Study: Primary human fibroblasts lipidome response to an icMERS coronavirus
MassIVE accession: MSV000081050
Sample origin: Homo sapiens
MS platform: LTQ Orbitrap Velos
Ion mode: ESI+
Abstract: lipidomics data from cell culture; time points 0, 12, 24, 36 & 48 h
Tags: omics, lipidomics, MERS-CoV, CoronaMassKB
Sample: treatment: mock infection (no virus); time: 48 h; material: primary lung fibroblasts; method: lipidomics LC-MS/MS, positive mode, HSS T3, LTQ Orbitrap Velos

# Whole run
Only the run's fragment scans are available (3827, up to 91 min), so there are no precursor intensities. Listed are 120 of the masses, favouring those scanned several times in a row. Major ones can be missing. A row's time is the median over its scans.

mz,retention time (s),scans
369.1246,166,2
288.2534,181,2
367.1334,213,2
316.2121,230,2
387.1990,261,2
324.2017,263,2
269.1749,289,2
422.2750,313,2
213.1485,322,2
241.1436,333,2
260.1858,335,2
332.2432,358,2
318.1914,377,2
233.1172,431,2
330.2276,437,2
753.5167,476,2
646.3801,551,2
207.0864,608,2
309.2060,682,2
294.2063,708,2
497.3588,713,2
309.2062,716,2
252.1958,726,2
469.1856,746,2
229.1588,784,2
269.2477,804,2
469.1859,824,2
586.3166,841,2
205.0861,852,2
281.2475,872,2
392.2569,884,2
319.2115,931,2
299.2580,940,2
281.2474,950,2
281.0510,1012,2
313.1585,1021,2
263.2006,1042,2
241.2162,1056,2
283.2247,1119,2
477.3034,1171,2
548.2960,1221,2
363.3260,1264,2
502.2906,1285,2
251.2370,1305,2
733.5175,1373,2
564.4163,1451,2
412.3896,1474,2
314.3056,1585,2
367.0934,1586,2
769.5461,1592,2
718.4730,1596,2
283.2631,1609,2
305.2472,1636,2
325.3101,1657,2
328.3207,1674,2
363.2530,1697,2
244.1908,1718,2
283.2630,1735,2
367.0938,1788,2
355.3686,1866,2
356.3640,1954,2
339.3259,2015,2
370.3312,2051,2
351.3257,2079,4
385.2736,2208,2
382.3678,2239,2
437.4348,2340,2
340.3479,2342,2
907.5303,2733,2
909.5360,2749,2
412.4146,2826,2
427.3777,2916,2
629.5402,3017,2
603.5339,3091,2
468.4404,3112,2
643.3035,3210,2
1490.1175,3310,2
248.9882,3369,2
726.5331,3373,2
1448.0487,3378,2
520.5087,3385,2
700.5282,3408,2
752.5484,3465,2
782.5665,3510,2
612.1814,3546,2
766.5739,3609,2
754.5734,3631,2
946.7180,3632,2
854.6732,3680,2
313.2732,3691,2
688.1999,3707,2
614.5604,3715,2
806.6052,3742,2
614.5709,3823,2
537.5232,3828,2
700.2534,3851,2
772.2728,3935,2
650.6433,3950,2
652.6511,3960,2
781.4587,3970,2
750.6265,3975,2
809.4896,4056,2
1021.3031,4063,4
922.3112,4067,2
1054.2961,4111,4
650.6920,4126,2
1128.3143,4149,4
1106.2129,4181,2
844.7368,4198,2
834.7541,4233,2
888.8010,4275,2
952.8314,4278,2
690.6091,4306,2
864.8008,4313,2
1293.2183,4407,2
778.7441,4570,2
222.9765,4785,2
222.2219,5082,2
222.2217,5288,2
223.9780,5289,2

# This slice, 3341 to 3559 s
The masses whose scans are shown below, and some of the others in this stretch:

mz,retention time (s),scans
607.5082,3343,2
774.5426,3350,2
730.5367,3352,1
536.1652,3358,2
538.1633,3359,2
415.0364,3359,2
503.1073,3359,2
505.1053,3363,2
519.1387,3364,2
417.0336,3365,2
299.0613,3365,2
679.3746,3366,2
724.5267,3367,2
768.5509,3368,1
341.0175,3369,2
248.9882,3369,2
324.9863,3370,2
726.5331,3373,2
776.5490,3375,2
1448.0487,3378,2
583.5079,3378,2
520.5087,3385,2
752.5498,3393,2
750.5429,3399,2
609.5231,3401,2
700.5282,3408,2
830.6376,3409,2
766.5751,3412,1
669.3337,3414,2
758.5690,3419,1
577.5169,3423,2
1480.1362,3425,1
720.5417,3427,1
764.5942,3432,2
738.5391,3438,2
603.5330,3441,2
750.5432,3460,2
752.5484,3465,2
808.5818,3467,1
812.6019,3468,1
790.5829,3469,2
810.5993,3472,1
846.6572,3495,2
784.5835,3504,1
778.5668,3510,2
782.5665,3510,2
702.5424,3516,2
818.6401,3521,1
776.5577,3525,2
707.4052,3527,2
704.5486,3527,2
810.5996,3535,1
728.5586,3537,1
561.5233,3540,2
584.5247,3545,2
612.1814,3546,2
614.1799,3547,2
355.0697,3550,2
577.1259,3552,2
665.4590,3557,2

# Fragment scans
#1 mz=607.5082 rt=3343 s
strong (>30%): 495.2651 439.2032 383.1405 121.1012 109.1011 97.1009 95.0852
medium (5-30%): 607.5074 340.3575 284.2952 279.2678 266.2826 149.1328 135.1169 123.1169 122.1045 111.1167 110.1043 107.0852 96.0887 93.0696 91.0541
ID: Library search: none. Formula: undetermined. Fragments with one fitting formula: 149.1328 C11H17+, 135.1169 C10H15+, 123.1169 C9H15+, 121.1012 C9H13+, 111.1167 C8H15+, 109.1011 C8H13+, 107.0852 C8H11+, 97.1009 C7H13+, 95.0852 C7H11+, 93.0696 C7H9+, 91.0541 C7H7+.

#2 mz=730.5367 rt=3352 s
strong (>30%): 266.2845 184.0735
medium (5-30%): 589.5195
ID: Composition C40H77NO8P+; not identified further.
Annotated peaks: 589.5195 C38H69O4+; 266.2845 C18H36N+; 184.0735 C5H15NO4P+

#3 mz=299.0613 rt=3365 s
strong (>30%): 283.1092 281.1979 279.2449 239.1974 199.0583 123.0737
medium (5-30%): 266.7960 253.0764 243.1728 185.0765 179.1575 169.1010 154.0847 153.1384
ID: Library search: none. Formula: undetermined.

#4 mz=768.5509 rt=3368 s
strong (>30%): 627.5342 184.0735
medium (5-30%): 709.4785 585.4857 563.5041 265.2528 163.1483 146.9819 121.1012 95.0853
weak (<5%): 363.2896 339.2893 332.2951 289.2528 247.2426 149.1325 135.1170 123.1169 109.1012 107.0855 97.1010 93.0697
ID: Ion formula probably C43H79NO8P+.
Annotated peaks: 709.4785 C40H70O8P+ (C3H9N lost); 627.5342 C41H71O4+; 585.4857 C38H65O4+; 563.5041 C36H67O4+; 265.2528 C18H33O+; 184.0735 C5H15NO4P+; 163.1483 C12H19+; 135.1170 C10H15+; 121.1012 C9H13+; 109.1012 C8H13+; 95.0853 C7H11+

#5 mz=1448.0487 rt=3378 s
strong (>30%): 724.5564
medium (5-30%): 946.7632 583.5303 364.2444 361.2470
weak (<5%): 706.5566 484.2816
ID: Composition C82H149N2O14P2+; not identified further. This ion alone may not settle the call. Much of the strong signal is not assigned to this ion.

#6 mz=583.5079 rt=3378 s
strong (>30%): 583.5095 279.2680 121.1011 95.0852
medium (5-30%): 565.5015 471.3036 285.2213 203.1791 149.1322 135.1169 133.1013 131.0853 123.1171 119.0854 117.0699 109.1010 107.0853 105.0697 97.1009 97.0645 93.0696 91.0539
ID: Ion formula probably C39H67O3+.
Annotated peaks: 583.5095 precursor; 285.2213 C20H29O+; 279.2680 C19H35O+; 203.1791 C15H23+; 149.1322 C11H17+; 135.1169 C10H15+; 133.1013 C10H13+; 131.0853 C10H11+; 123.1171 C9H15+; 121.1011 C9H13+; 119.0854 C9H11+; 117.0699 C9H9+; 109.1010 C8H13+; 107.0853 C8H11+; 105.0697 C8H9+; 97.1009 C7H13+; 97.0645 C6H9O+; 95.0852 C7H11+; 93.0696 C7H9+; 91.0539 C7H7+

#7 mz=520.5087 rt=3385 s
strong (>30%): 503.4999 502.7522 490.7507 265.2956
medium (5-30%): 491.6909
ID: Ion formula probably C34H66NO2+. Much of the strong signal is not assigned to this ion.

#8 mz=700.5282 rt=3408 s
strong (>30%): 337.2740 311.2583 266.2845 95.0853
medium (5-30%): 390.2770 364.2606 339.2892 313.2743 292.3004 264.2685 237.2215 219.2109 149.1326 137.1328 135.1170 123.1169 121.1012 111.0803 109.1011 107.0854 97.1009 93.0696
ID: Level 3: C39H74NO7P | [M+H]+ | PE O-34:3 or isomer.
Annotated peaks: 364.2606 C18H39NO4P+; 337.2740 C21H37O3+; 313.2743 C19H37O3+; 266.2845 C18H36N+; 149.1326 C11H17+; 137.1328 C10H17+; 135.1170 C10H15+; 123.1169 C9H15+; 121.1012 C9H13+; 111.0803 C7H11O+; 109.1011 C8H13+; 107.0854 C8H11+; 97.1009 C7H13+; 95.0853 C7H11+; 93.0696 C7H9+

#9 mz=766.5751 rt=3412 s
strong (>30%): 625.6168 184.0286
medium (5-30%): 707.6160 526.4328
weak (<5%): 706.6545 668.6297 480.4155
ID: Ion formula probably C44H81NO7P+. This ion alone may not settle the call.
Annotated peaks: 625.6168 C43H79NO+•; 184.0286 C8H9O3P+•

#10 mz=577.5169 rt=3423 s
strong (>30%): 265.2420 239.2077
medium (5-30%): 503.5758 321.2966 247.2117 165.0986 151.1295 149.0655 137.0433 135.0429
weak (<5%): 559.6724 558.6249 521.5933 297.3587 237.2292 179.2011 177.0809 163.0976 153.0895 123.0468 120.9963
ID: Composition C37H69O4+; not identified further. A better scan would help confirm this.

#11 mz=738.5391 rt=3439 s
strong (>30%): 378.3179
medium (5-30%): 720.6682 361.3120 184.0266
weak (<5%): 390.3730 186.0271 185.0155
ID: Ion formula probably C42H77NO7P+. A better scan would help confirm this.

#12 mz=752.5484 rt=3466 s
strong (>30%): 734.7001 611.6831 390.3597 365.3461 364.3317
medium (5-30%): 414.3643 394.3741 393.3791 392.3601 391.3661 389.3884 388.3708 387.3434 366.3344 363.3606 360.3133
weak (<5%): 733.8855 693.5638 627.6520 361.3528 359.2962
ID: Ion formula probably C43H77NO7P+. The selected precursor is its M+2 isotope peak.

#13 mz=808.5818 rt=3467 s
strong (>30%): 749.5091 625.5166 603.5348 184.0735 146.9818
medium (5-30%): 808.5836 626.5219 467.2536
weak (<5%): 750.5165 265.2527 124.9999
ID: Ion formula probably C44H84NNaO8P+. A better scan would help confirm this.
Annotated peaks: 808.5836 precursor; 749.5091 C41H75NaO8P+ (C3H9N lost); 467.2536 C23H41NaO6P+; 146.9818 C2H5NaO4P+

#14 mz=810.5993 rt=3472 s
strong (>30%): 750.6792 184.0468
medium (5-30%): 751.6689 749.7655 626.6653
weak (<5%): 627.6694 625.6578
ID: Ion formula probably C46H85NO8P+.

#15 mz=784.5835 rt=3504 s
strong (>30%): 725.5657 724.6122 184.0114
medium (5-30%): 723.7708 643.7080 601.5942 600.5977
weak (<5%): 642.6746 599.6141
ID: Ion formula probably C44H83NO8P+. A better scan would help confirm this.

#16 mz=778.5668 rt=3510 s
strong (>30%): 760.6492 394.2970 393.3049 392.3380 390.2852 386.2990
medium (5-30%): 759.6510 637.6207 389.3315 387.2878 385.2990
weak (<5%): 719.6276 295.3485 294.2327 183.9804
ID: Ion formula probably C45H79NO7P+. The selected precursor is its M+2 isotope peak.

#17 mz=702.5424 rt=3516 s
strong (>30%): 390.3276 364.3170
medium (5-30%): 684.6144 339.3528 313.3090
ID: Composition C39H77NO7P+; not identified further. A better scan would help confirm this. Much of the strong signal is not assigned to this ion.

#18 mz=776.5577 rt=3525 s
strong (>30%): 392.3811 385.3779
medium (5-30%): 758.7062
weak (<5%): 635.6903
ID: Composition C45H79NO7P+; not identified further. A better scan would help confirm this. Much of the strong signal is not assigned to this ion.

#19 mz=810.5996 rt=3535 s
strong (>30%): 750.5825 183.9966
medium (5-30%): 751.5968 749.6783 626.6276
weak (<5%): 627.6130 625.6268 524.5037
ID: Ion formula probably C46H85NO8P+. Much of the strong signal is not assigned to this ion.

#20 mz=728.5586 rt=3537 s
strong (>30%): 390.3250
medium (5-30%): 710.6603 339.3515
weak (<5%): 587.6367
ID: Composition C41H79NO7P+; not identified further. A better scan would help confirm this.

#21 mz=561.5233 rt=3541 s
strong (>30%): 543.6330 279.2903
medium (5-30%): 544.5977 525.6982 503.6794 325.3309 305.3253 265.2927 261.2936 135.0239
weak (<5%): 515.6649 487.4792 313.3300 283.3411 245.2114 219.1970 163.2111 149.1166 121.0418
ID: Ion formula probably C37H69O3+. A better scan would help confirm this. Much of the strong signal is not assigned to this ion.

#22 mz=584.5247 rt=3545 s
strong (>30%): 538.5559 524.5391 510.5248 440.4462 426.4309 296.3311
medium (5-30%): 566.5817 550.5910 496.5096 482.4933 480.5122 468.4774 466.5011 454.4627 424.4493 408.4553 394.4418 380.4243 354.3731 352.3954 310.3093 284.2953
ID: Composition C35H70NO5+; not identified further. Class: Glycerolipids.
Annotated peaks: 510.5248 C33H68NO2+ (C2H2O3 lost); 496.5096 C32H66NO2+ (C3H4O3 lost); 482.4933 C31H64NO2+; 480.5122 C32H66NO+; 468.4774 C30H62NO2+; 454.4627 C29H60NO2+; 440.4462 C28H58NO2+; 426.4309 C27H56NO2+; 424.4493 C28H58NO+; 408.4553 C28H58N+; 394.4418 C27H56N+; 380.4243 C26H54N+; 354.3731 C23H48NO+; 310.3093 C20H40NO+; 296.3311 C20H42N+; 284.2953 C18H38NO+

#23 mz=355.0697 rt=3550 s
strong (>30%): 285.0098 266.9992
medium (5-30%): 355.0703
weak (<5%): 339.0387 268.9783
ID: Reads as siloxane background ion.

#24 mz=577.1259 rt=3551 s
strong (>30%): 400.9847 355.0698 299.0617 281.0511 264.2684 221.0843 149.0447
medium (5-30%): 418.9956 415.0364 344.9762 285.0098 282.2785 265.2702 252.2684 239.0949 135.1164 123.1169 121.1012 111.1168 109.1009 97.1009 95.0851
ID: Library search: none. Formula: undetermined. Fragments with one fitting formula: 135.1164 C10H15+, 123.1169 C9H15+, 121.1012 C9H13+, 111.1168 C8H15+, 109.1009 C8H13+, 97.1009 C7H13+, 95.0851 C7H11+.

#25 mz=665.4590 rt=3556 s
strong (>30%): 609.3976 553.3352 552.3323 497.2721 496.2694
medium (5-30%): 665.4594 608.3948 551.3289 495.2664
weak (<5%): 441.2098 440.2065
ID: Ion formula probably C42H64O4P+. The selected precursor is its M+2 isotope peak.

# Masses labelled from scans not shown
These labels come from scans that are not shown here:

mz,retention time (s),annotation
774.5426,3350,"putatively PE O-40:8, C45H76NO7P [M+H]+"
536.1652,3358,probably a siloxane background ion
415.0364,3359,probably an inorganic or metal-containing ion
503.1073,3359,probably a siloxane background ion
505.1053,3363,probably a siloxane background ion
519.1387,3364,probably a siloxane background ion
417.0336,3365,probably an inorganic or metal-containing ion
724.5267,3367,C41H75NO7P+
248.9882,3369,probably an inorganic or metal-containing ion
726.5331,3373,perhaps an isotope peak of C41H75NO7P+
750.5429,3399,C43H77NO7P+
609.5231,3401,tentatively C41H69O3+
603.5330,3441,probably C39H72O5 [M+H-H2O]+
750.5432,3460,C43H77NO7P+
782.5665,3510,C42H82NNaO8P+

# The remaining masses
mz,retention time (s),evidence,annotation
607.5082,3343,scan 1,not assigned
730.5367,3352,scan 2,C40H77NO8P+
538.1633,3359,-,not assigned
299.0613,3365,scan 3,not assigned
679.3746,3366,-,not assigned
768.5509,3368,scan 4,tentatively C43H79NO8P+
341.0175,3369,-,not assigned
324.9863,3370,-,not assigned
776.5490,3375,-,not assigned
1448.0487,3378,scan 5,probably C82H149N2O14P2+ (the spectrum may be mixed)
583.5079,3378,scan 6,tentatively C39H67O3+
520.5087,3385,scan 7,tentatively C34H66NO2+ (the spectrum may be mixed)
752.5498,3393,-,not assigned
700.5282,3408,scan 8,"tentatively PE O-34:3 or an isomer, C39H74NO7P [M+H]+"
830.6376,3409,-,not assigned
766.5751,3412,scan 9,tentatively C44H81NO7P+
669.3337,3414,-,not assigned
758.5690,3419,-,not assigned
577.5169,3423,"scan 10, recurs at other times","probably C37H69O4+ (perhaps background, or a peak's tail)"
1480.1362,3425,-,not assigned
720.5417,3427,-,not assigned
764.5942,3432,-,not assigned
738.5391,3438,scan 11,tentatively C42H77NO7P+
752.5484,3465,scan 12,perhaps an isotope peak of C43H77NO7P+
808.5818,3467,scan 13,tentatively C44H84NNaO8P+
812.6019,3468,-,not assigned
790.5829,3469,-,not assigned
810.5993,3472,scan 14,tentatively C46H85NO8P+
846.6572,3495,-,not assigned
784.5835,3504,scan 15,tentatively C44H83NO8P+
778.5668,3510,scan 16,perhaps an isotope peak of C45H79NO7P+
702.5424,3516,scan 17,probably C39H77NO7P+ (the spectrum may be mixed)
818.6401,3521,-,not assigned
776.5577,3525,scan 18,probably C45H79NO7P+ (the spectrum may be mixed)
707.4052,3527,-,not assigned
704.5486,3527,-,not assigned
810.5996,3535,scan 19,tentatively C46H85NO8P+ (the spectrum may be mixed)
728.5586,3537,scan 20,probably C41H79NO7P+
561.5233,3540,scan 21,tentatively C37H69O3+ (the spectrum may be mixed)
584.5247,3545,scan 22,C35H70NO5+
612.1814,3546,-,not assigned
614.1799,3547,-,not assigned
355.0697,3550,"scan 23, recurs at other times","probably a siloxane background ion (perhaps background, or a peak's tail)"
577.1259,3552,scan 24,not assigned
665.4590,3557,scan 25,perhaps an isotope peak of C42H64O4P+